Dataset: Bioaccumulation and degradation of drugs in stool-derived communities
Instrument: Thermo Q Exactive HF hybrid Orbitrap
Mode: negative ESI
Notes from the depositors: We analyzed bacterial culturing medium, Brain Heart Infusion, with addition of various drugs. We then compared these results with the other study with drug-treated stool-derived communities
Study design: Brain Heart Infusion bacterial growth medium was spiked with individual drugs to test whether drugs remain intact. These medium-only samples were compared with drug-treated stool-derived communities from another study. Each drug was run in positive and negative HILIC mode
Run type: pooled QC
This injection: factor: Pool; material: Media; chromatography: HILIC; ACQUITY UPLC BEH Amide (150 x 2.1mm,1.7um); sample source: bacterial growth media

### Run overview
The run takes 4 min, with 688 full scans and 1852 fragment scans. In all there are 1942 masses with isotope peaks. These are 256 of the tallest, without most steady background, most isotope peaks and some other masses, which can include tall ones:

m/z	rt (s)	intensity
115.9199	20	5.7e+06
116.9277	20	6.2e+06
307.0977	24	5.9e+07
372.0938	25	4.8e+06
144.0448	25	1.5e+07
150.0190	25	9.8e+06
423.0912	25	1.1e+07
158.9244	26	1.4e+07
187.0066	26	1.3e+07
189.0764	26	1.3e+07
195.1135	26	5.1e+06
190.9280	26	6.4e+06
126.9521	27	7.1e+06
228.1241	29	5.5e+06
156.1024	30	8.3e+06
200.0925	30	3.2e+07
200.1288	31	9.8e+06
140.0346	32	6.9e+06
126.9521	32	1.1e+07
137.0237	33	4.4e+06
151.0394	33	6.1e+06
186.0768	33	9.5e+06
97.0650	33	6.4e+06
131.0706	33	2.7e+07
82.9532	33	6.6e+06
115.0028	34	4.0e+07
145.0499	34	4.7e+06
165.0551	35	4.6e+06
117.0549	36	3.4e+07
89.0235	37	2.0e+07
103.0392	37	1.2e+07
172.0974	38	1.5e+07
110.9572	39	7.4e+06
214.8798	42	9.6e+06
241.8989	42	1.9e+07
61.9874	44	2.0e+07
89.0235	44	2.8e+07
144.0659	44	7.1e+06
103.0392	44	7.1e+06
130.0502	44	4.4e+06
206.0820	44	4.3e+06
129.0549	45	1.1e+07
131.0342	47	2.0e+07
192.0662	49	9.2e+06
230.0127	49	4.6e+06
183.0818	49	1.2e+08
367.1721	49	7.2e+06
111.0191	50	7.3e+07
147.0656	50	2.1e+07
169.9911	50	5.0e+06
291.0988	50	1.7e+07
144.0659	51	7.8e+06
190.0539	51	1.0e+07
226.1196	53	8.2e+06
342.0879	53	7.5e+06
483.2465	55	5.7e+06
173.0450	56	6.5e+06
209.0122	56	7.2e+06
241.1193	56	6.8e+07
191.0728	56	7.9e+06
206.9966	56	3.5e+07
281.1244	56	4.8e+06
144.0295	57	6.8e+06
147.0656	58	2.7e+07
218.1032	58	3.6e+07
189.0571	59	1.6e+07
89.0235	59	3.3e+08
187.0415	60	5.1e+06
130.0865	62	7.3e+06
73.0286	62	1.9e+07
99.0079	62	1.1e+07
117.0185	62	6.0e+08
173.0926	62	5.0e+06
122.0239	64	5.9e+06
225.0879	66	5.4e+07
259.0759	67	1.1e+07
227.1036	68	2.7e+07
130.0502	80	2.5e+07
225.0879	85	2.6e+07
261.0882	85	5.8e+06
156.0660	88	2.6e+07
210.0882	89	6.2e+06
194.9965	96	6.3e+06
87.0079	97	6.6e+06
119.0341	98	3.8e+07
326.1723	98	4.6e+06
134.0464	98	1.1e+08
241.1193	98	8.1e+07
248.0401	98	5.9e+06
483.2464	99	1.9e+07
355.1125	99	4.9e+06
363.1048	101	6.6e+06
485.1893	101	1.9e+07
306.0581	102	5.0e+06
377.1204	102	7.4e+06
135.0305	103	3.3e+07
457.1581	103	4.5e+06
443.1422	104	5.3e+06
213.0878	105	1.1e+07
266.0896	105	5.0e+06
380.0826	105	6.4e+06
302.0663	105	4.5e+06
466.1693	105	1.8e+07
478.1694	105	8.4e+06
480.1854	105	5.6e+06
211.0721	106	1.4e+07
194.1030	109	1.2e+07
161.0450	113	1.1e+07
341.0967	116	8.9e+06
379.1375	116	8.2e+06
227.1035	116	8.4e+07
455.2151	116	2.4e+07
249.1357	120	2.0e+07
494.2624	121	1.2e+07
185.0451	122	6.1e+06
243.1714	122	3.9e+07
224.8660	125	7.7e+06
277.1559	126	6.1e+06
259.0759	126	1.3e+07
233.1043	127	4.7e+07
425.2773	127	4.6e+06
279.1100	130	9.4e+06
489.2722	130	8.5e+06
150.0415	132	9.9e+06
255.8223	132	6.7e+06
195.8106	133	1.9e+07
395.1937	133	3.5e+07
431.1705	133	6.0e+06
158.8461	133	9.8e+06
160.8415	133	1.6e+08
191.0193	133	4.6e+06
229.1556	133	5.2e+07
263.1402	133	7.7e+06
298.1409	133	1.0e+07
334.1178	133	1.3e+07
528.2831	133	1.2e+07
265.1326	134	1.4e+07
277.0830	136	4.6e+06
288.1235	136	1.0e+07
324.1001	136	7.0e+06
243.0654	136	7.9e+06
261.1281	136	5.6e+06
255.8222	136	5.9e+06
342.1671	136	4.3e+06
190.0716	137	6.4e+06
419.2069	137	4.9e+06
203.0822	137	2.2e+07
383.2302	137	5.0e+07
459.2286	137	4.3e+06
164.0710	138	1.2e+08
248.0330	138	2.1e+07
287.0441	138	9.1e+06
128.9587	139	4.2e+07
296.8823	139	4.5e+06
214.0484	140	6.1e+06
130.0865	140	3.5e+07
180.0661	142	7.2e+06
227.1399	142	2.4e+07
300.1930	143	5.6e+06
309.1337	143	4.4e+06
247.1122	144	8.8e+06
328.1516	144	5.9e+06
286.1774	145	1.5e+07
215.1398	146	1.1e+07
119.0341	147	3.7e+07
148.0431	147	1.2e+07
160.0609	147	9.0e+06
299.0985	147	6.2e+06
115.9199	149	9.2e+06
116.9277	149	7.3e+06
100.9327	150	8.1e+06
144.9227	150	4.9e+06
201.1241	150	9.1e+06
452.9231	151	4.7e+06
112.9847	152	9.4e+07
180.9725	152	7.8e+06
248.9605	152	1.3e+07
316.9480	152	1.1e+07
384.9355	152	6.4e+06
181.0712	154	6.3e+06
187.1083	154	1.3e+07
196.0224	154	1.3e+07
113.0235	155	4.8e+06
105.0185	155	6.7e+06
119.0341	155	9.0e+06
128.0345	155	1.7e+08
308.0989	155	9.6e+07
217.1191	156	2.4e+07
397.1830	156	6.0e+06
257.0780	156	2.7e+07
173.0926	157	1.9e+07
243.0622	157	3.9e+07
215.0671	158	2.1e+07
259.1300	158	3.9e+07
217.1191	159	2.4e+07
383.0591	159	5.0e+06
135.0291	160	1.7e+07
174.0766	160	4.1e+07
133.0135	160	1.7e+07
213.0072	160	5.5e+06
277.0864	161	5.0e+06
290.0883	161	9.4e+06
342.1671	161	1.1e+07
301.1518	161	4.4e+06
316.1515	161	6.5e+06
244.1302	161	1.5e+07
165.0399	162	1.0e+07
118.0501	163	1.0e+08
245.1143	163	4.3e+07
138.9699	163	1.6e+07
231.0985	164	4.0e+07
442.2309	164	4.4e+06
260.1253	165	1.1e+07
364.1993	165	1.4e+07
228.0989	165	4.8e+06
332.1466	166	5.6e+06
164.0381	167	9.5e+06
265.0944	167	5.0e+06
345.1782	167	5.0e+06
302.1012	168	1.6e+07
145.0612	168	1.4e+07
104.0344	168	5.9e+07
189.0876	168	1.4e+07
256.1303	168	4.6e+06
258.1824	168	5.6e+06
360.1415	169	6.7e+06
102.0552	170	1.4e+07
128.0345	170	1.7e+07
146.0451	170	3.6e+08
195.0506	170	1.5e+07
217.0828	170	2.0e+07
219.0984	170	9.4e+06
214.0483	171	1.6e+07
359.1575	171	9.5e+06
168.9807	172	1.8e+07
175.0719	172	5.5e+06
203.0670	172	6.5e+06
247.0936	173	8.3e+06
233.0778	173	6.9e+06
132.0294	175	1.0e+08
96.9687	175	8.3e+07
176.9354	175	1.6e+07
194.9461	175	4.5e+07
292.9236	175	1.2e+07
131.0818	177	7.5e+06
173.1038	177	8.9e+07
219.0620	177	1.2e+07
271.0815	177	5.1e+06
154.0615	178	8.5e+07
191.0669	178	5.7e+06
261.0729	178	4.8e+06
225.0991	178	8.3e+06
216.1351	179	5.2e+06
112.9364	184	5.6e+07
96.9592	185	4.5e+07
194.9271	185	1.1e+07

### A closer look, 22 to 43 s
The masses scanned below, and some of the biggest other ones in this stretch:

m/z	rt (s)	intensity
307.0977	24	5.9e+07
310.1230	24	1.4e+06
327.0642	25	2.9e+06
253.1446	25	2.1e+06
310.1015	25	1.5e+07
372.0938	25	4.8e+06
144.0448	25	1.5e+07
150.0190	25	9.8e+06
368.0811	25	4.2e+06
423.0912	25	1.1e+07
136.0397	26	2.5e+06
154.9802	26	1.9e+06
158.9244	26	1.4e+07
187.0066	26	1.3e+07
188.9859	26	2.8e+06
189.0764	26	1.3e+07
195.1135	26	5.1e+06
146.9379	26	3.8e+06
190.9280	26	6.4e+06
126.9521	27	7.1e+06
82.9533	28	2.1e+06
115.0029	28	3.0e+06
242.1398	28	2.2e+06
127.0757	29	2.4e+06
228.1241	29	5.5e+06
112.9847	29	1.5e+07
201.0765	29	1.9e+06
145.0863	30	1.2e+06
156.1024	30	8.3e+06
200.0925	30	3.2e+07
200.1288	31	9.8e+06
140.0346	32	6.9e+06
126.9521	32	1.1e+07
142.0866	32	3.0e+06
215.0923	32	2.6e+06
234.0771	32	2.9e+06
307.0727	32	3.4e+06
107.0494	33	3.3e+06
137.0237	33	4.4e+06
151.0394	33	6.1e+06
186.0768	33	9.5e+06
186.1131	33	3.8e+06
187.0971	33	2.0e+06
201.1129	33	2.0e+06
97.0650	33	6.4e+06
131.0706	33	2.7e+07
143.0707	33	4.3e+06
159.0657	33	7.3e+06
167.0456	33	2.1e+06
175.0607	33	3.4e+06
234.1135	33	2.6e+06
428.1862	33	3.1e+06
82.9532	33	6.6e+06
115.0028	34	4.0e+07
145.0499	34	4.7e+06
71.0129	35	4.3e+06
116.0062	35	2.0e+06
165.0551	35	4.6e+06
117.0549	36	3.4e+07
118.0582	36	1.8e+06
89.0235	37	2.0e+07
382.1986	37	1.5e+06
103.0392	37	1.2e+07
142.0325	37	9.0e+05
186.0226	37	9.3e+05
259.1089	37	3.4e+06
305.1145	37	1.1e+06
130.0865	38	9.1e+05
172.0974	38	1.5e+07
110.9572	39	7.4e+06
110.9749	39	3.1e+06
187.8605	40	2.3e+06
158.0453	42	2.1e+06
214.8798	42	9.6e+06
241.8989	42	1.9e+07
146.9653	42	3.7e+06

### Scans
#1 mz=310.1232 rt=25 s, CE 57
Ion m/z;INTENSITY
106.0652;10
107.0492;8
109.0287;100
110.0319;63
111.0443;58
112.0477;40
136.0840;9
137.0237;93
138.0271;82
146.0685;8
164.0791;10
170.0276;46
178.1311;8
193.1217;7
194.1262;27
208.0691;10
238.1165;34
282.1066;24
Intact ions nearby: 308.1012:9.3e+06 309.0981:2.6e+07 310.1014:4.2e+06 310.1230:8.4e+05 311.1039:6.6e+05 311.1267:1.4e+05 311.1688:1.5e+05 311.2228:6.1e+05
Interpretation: [M-H]- of C14H21N3O3S; best candidate, uncertain: tolazamide, Cc1ccc(S(=O)(=O)NC(=O)NN2CCCCCC2)cc1. (p = 0.58) The spectrum may be mixed.
Peak formulas, by exact mass: 238.1165: C11H16N3O3- (C3H4S lost) | 193.1217: C12H17O2- (C2H3N3OS lost) | 170.0276: C7H8NO2S- (C7H12N2O lost) | 137.0237: C7H5O3- (C7H15N3S lost) | 111.0443: C6H7O2- (C8H13N3OS lost) | 109.0287: C6H5O2- | 107.0492: C7H7O- | 106.0652: C7H8N-
Ranked candidates for C14H21N3O3S [M-H]-: tolazamide, Cc1ccc(S(=O)(=O)NC(=O)NN2CCCCCC2)cc1: 0.58 | not listed: 0.42

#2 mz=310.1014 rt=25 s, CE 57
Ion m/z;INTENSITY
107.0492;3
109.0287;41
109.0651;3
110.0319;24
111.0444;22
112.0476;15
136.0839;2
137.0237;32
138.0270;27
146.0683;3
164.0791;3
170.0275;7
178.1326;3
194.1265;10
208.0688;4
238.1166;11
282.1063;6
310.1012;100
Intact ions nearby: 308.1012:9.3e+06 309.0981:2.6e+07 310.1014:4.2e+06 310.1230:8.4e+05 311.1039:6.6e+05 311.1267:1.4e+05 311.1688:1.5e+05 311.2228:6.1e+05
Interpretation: Precursor loses CO to 282.1063. Candidate ion formulas, none certain: C13H16N3O6-, score 0.09.

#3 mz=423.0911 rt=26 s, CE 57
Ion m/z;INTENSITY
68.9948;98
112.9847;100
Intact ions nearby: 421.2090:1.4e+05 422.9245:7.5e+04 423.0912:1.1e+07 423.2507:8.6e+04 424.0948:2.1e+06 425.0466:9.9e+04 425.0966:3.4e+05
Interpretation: Best ion formula, uncertain: C13H24ClO13-. This ion alone may not settle the call. Some main peaks are unassigned, so the spectrum may be mixed.

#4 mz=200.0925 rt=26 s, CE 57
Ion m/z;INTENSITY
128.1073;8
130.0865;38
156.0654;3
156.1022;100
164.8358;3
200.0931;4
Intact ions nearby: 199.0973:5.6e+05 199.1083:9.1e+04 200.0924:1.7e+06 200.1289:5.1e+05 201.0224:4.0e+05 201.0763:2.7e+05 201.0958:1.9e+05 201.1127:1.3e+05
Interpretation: Likely formula C9H15NO4 ([M-H]-, ion C9H14NO4-). (p = 0.99).
Peak formulas, by exact mass: 200.0931: C9H14NO4- (precursor) | 156.1022: C8H14NO2- (CO2 lost) | 130.0865: C6H12NO2- (C3H2O2 lost) | 128.1073: C7H14NO- (C2O3 lost)
Ranked candidates for C9H15NO4 [M-H]-: 4-methyl-2-(2-oxopropanoylamino)pentanoic acid, CC(=O)C(=O)NC(CC(C)C)C(=O)O: 0.10 | not listed: 0.90

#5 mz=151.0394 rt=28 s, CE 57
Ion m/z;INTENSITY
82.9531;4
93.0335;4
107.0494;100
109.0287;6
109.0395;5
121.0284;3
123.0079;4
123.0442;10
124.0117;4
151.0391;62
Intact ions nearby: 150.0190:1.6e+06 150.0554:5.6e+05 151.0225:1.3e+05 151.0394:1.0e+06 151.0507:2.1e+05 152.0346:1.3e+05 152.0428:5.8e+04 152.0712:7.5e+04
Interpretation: Likely formula C8H8O3 ([M-H]-, ion C8H7O3-). (p = 0.96).
Peak formulas, by exact mass: 151.0391: C8H7O3- (precursor) | 123.0442: C7H7O2- (CO lost) | 109.0287: C6H5O2- (C2H2O lost) | 107.0494: C7H7O- (CO2 lost) | 93.0335: C6H5O- (C2H2O2 lost)
Ranked candidates for C8H8O3 [M-H]-: 4-hydroxyphenylacetic acid, O=C(O)Cc1ccc(O)cc1: 0.19 | Mandelic acid, O=C(O)C(O)c1ccccc1: 0.03 | not listed: 0.78

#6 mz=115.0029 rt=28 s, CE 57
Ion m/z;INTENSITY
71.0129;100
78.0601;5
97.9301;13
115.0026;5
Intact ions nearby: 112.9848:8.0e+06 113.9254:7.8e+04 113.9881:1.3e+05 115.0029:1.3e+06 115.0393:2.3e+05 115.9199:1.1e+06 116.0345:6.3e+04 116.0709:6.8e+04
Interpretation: Composition C4H3O4-; not identified further. (p = 1.00).
Peak formulas, by exact mass: 115.0026: C4H3O4- (precursor) | 71.0129: C3H3O2- (CO2 lost)

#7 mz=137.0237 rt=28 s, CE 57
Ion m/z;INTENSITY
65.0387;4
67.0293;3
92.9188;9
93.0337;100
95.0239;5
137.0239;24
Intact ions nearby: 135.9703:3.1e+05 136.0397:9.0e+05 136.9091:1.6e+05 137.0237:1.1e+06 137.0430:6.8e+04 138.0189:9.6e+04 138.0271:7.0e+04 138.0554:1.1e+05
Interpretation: Likely formula C7H6O3 ([M-H]-, ion C7H5O3-). (p = 0.99).
Peak formulas, by exact mass: 137.0239: C7H5O3- (precursor) | 93.0337: C6H5O- (CO2 lost)
Ranked candidates for C7H6O3 [M-H]-: Salicylic acid, O=C(O)c1ccccc1O: 0.49 | 4-Hydroxybenzoic acid, O=C(O)c1ccc(O)cc1: 0.18 | not listed: 0.33

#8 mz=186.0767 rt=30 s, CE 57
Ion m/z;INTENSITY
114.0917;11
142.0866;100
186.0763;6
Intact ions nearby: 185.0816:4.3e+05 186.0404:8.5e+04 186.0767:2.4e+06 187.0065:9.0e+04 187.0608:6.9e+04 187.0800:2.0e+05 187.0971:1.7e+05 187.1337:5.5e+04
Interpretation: Likely formula C8H13NO4 ([M-H]-, ion C8H12NO4-). (p = 0.93). Class: Carboxylic acids and derivatives.
Peak formulas, by exact mass: 186.0763: C8H12NO4- (precursor) | 142.0866: C7H12NO2- (CO2 lost) | 114.0917: C6H12NO- (C2O3 lost)
Ranked candidates for C8H13NO4 [M-H]-: 3-methyl-2-(2-oxopropanoylamino)butanoic acid, CC(=O)C(=O)NC(C(=O)O)C(C)C: 0.13 | CCC(C)C(NC(=O)C=O)C(=O)O (in silico): 0.06 | CC(C)CC(NC(=O)C=O)C(=O)O (in silico): 0.04 | CC(C)C(=O)C(=O)NC(C)C(=O)O (in silico): 0.03 | not listed: 0.74

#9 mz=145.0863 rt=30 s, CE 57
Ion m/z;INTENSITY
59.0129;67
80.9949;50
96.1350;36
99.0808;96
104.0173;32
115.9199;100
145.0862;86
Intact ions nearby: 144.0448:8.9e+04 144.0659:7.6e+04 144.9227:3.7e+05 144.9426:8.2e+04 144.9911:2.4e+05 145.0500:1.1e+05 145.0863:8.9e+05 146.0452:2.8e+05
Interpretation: Best ion formula, uncertain: C7H13O3-.

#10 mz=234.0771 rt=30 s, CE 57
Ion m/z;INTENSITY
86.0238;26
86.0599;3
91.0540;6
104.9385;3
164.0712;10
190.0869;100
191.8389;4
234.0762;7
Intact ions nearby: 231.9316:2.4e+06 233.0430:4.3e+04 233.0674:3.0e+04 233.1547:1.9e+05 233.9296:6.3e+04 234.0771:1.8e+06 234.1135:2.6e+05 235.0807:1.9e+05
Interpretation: Likely formula C12H13NO4 ([M-H]-, ion C12H12NO4-). (p = 0.99). Class: Carboxylic acids and derivatives.
Peak formulas, by exact mass: 234.0762: C12H12NO4- (precursor) | 190.0869: C11H12NO2- (CO2 lost) | 164.0712: C9H10NO2- (C3H2O2 lost) | 91.0540: C7H7- (C5H5NO4 lost) | 86.0238: C3H4NO2- (C9H8O2 lost)
Ranked candidates for C12H13NO4 [M-H]-: 2-(2-oxopropanoylamino)-3-phenylpropanoic acid, CC(=O)C(=O)NC(Cc1ccccc1)C(=O)O: 0.29 | 2-[[(2S)-oxirane-2-carbonyl]amino]-3-phenylpropanoic acid, O=C(O)C(Cc1ccccc1)NC(=O)C1CO1: 0.05 | 2-(2-carboxyethylideneamino)-3-phenylpropanoic acid, O=C(O)CC=NC(Cc1ccccc1)C(=O)O: 0.04 | not listed: 0.62

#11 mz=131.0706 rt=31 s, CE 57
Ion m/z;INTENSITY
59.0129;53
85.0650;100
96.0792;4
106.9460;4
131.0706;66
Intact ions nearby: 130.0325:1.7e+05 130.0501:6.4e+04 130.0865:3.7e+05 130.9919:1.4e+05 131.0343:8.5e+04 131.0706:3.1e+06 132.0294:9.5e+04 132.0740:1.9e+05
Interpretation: Composition C6H11O3-; not identified further. (p = 1.00).
Peak formulas, by exact mass: 131.0706: C6H11O3- (precursor) | 85.0650: C5H9O- (CH2O2 lost) | 59.0129: C2H3O2- (C4H8O lost)

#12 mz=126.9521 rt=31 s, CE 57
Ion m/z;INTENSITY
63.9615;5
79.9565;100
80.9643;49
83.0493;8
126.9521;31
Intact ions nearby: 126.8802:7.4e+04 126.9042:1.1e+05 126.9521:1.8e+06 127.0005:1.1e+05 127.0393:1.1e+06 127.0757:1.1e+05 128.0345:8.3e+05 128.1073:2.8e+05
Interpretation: Likely formula CH4O3S2 ([M-H]-, ion CH3O3S2-). (p = 0.99).
Peak formulas, by exact mass: 126.9521: CH3O3S2- (precursor) | 80.9643: HO3S- (CH2S lost)
Ranked candidates for CH4O3S2 [M-H]-: sulfanylmethanesulfonic acid, O=S(=O)(O)CS: 0.38 | sulfosulfanylmethane, CSS(=O)(=O)O: 0.37 | not listed: 0.25

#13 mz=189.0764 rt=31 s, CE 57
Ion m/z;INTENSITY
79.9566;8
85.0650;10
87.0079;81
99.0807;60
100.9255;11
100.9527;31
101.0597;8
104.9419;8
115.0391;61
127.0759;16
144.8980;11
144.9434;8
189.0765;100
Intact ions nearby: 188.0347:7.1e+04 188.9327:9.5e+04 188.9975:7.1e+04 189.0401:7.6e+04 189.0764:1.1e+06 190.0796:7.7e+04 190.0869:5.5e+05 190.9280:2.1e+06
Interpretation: Composition C8H13O5-; not identified further. (p = 1.00).
Peak formulas, by exact mass: 189.0765: C8H13O5- (precursor) | 127.0759: C7H11O2- (CH2O3 lost) | 115.0391: C5H7O3- (C3H6O2 lost) | 101.0597: C5H9O2- (C3H4O3 lost) | 99.0807: C6H11O- (C2H2O4 lost) | 87.0079: C3H3O3- (C5H10O2 lost) | 85.0650: C5H9O- (C3H4O4 lost)

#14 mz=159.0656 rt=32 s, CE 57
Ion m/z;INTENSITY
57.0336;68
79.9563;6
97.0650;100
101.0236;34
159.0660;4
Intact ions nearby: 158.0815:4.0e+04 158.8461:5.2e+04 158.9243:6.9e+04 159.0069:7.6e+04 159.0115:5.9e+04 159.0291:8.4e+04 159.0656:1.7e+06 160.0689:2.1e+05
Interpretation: Composition C7H11O4-; not identified further. (p = 1.00).
Peak formulas, by exact mass: 159.0660: C7H11O4- (precursor) | 101.0236: C4H5O3- (C3H6O lost) | 97.0650: C6H9O- (CH2O3 lost) | 57.0336: C3H5O- (C4H6O3 lost)

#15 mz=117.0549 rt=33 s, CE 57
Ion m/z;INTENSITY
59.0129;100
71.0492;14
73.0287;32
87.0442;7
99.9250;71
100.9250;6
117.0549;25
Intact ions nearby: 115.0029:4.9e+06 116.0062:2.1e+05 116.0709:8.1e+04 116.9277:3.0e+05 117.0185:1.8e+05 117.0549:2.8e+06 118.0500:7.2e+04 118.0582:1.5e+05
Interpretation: Composition C5H9O3-; not identified further. (p = 1.00).
Peak formulas, by exact mass: 117.0549: C5H9O3- (precursor) | 87.0442: C4H7O2- (CH2O lost) | 73.0287: C3H5O2- (C2H4O lost) | 71.0492: C4H7O- (CH2O2 lost) | 59.0129: C2H3O2- (C3H6O lost)

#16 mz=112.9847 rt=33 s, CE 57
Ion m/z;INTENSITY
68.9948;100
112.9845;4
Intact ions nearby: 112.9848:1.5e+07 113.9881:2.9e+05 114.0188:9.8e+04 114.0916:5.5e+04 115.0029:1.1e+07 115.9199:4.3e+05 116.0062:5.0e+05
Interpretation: Likely Trifluoroacetic acid, O=C(O)C(F)(F)F (C2HF3O2, [M-H]-). (p = 0.78). Class: Carboxylic acids and derivatives. This scan alone may not settle the call.
Peak formulas, by exact mass: 112.9845: C2F3O2- (precursor) | 68.9948: CF3- (CO2 lost)
Ranked candidates for C2HF3O2 [M-H]-: Trifluoroacetic acid, O=C(O)C(F)(F)F: 0.78 | not listed: 0.22

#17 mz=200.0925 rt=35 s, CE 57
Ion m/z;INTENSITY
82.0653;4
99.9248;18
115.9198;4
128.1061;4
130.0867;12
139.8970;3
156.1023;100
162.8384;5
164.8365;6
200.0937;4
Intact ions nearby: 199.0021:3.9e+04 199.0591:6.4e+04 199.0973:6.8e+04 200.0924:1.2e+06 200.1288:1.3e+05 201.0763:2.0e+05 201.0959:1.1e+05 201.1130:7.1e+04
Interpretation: Likely formula C9H15NO4 ([M-H]-, ion C9H14NO4-). (p = 0.98).
Peak formulas, by exact mass: 200.0937: C9H14NO4- (precursor) | 156.1023: C8H14NO2- (CO2 lost) | 130.0867: C6H12NO2- (C3H2O2 lost)

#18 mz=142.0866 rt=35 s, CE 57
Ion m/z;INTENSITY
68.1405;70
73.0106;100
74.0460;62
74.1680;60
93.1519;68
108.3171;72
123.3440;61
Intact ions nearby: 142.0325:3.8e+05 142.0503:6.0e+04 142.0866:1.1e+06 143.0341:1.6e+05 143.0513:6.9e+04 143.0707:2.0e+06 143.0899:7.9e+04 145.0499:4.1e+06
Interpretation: Comes out with scan 8, whose fragments include this mass, so it may be a piece formed before the scan. Going by this scan only: Composition C7H12NO2-; not identified further. This scan alone may not settle the call. Some main peaks are unassigned, so the spectrum may be mixed.

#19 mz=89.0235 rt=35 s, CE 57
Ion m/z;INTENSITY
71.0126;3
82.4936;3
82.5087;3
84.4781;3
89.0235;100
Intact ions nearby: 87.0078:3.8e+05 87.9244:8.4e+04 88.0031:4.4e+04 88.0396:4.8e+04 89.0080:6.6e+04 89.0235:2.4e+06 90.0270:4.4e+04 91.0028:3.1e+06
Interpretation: Composition C3H5O3-; not identified further. This scan alone may not settle the call.

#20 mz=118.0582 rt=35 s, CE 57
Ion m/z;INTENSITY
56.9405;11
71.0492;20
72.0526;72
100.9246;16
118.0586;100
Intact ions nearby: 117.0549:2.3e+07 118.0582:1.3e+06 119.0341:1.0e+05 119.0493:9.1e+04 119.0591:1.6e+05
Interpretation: Best ion formula, uncertain: C5H9O3-. What was isolated is the M+1 isotope of that ion.

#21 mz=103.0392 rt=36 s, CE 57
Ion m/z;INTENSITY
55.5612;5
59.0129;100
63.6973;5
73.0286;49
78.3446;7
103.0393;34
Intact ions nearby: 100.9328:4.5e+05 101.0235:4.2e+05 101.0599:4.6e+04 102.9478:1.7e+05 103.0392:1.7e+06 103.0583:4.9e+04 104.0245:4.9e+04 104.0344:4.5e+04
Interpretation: Composition C4H7O3-; not identified further. This scan alone may not settle the call. (p = 0.97).
Peak formulas, by exact mass: 103.0393: C4H7O3- (precursor) | 73.0286: C3H5O2- (CH2O lost) | 59.0129: C2H3O2- (C2H4O lost)

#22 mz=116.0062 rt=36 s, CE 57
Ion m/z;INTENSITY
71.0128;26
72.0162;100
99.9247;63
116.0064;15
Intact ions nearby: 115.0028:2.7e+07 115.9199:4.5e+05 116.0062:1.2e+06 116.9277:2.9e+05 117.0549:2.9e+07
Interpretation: Composition C4H3O4-; not identified further. What was isolated is the M+1 isotope of that ion.

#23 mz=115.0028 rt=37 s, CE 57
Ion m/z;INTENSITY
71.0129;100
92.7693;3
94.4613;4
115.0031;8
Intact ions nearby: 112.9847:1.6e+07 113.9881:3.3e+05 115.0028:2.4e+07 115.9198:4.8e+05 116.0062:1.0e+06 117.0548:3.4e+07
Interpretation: Likely formula C4H4O4 ([M-H]-, ion C4H3O4-). This scan alone may not settle the call. (p = 0.90).
Peak formulas, by exact mass: 115.0031: C4H3O4- (precursor) | 71.0129: C3H3O2- (CO2 lost)
Ranked candidates for C4H4O4 [M-H]-: Fumaric acid, O=C(O)C=CC(=O)O: 0.20 | 3-hydroxy-4-oxobut-2-enoic acid, O=CC(O)=CC(=O)O: 0.05 | not listed: 0.75

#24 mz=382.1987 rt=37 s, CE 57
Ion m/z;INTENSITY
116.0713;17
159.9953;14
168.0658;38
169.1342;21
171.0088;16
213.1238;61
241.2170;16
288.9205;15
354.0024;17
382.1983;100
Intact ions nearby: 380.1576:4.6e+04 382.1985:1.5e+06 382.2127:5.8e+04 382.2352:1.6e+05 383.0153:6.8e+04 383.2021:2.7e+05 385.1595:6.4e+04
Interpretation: Likely formula C18H29N3O6 ([M-H]-, ion C18H28N3O6-). This scan alone may not settle the call. (p = 0.92).
Peak formulas, by exact mass: 382.1983: C18H28N3O6- (precursor) | 213.1238: C10H17N2O3- (C8H11NO3 lost) | 169.1342: C9H17N2O- | 168.0658: C8H10NO3- | 116.0713: C5H10NO2-

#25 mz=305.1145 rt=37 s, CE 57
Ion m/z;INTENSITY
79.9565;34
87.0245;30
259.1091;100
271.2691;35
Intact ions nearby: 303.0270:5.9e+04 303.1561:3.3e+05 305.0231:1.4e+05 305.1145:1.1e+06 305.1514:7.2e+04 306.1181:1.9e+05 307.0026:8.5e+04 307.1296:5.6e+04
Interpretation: Best ion formula, uncertain: C15H17N2O5-. (p = 0.51).
Peak formulas, by exact mass: 259.1091: C14H15N2O3- (CH2O2 lost)

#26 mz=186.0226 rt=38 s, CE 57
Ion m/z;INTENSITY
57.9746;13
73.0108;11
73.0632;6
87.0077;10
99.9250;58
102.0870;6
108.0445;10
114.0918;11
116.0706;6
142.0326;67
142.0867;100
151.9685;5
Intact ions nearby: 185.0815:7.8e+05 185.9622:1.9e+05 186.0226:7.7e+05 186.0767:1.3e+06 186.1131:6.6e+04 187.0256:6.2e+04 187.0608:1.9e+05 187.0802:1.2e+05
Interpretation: Best ion formula, uncertain: C7H8NO3S-. Some main peaks are unassigned, so the spectrum may be mixed. The spectrum may be mixed.

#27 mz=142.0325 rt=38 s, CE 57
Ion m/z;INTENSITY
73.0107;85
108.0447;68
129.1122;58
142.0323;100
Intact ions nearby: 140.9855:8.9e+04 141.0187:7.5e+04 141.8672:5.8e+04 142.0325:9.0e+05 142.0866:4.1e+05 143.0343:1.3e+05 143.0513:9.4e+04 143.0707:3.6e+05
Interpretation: Likely formula C6H9NOS ([M-H]-, ion C6H8NOS-). (p = 0.77).
Peak formulas, by exact mass: 142.0323: C6H8NOS- (precursor) | 108.0447: C6H6NO- (H2S lost) | 73.0107: C3H5S- (C3H3NO lost)

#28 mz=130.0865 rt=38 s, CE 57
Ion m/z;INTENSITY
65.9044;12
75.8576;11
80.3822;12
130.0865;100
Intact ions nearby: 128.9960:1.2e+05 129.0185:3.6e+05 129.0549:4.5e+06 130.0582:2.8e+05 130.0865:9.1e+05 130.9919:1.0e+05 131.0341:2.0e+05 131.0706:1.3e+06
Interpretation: Composition C6H12NO2-; not identified further. This scan alone may not settle the call.

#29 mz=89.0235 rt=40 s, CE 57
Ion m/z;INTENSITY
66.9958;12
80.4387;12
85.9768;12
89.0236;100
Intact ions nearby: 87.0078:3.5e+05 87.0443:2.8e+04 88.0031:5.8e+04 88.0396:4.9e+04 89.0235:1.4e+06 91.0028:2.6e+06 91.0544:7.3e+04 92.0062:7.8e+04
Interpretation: Composition C3H5O3-; not identified further. This scan alone may not settle the call.

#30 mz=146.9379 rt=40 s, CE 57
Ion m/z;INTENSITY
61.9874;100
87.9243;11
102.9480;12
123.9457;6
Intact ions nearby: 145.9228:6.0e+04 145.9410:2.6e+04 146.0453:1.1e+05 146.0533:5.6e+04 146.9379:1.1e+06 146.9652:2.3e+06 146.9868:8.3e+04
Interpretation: Reads as inorganic or metal-containing ion. This scan alone may not settle the call. (p = 0.77) The spectrum may be mixed.

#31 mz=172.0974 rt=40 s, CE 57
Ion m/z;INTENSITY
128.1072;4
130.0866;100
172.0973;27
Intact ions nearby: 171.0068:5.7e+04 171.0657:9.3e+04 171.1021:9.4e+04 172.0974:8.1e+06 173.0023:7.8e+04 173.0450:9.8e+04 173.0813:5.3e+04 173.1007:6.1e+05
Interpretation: [M-H]- of C8H15NO3; a weak lead is N-acetyl-l-leucine, CC(=O)NC(CC(C)C)C(=O)O or something close to it. (p = 0.52). Class: Carboxylic acids and derivatives.
Peak formulas, by exact mass: 172.0973: C8H14NO3- (precursor) | 130.0866: C6H12NO2- (C2H2O lost)

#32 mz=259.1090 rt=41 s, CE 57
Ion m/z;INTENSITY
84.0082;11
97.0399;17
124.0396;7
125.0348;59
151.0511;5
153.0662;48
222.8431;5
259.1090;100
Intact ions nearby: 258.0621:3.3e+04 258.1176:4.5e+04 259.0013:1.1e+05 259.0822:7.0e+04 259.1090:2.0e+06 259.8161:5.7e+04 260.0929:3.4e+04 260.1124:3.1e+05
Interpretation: Level 2: cyclo(tyrosyl-prolyl) | C14H16N2O3 | [M-H]- | O=C1C(Cc2ccc(O)cc2)N=C(O)C2CCCN12.
Peak formulas, by exact mass: 259.1090: C14H15N2O3- (precursor) | 153.0662: C7H9N2O2- from *C1N=C(O)C2CCCN2C1=O | 125.0348: C5H5N2O2- (C9H10O lost) | 124.0396: C6H6NO2- (C8H9NO lost) | 97.0399: C4H5N2O- (C10H10O2 lost) | 84.0082: C3H2NO2- (C11H13NO lost)

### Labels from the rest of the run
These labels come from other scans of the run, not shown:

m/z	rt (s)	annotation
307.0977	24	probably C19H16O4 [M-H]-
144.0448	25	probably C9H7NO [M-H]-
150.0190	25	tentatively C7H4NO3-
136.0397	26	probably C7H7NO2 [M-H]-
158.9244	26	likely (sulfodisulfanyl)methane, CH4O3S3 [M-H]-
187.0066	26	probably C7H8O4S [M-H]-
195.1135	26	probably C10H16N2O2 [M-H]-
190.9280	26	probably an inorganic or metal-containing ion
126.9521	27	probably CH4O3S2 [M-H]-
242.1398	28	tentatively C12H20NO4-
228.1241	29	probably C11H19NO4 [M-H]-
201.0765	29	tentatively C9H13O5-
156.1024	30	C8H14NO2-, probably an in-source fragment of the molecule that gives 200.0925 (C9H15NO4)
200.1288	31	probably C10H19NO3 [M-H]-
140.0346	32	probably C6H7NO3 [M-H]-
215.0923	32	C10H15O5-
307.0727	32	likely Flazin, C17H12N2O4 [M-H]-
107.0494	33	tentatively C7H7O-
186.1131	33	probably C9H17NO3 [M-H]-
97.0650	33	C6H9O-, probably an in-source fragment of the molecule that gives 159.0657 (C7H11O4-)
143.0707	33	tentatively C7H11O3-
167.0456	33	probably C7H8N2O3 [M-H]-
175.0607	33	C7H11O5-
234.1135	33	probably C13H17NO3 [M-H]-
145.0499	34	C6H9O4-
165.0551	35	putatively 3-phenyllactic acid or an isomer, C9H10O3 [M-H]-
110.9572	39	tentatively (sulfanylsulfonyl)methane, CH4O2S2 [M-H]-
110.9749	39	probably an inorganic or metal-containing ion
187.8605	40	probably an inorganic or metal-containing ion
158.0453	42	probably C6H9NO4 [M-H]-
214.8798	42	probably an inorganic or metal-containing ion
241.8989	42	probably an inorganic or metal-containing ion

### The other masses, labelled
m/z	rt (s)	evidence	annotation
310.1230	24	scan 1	tentatively tolazamide, C14H21N3O3S [M-H]- (the spectrum may be mixed)
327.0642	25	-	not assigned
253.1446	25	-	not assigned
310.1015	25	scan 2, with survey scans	probably an isotope peak of 307.0977
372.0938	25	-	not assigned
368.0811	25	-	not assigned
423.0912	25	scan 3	tentatively C13H24ClO13- (the spectrum may be mixed)
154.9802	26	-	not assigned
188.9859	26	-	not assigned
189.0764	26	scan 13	C8H13O5-
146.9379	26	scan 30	probably an inorganic or metal-containing ion
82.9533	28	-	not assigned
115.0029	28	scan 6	C4H3O4-
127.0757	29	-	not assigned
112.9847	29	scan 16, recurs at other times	likely Trifluoroacetic acid, C2HF3O2 [M-H]-, usually a lab contaminant (perhaps background, or a peak's tail)
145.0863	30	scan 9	tentatively C7H13O3-
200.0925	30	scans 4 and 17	probably C9H15NO4 [M-H]-
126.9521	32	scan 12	probably CH4O3S2 [M-H]-
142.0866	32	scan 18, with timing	C7H12NO2-, probably an in-source fragment of the molecule that gives 186.0768 (C8H13NO4)
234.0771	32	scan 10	probably C12H13NO4 [M-H]-
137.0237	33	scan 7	probably C7H6O3 [M-H]-
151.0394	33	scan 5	probably C8H8O3 [M-H]-
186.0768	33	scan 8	probably C8H13NO4 [M-H]-
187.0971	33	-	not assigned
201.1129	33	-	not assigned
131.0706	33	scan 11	C6H11O3-
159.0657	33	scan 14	C7H11O4-
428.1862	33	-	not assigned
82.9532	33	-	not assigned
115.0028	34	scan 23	probably C4H4O4 [M-H]-
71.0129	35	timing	probably an in-source fragment of the molecule that gives 115.0028 (C4H4O4)
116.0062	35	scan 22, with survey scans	probably an isotope peak of 115.0028
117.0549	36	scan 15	C5H9O3-
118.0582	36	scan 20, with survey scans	probably an isotope peak of 117.0549
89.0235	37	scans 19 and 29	probably C3H5O3-
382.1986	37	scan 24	probably C18H29N3O6 [M-H]-
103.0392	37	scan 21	probably C4H7O3-
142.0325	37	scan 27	probably C6H9NOS [M-H]-
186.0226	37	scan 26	tentatively C7H8NO3S- (the spectrum may be mixed)
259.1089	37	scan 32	putatively cyclo(tyrosyl-prolyl), C14H16N2O3 [M-H]-
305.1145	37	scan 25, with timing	probably [M+HCOO]- of the molecule that gives 259.1089 (putatively cyclo(tyrosyl-prolyl))
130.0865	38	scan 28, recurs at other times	probably C6H12NO2- (perhaps background, or a peak's tail)
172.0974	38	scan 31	tentatively N-acetyl-l-leucine or an isomer, C8H15NO3 [M-H]-
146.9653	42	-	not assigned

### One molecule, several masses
- At 30 s, 2 masses probably come from one molecule, C9H15NO4: 200.0925 [M-H]- and 156.1024 fragment.
- At 33 s, 2 masses probably come from one molecule, C8H13NO4: 186.0768 [M-H]- and 142.0866 fragment.
- At 34 s, 2 masses probably come from one molecule, C4H4O4: 115.0028 [M-H]- and 71.0129 fragment.
- At 37 s, 2 masses probably come from one molecule, putatively cyclo(tyrosyl-prolyl) (C14H16N2O3): 259.1089 [M-H]- and 305.1145 [M+HCOO]-.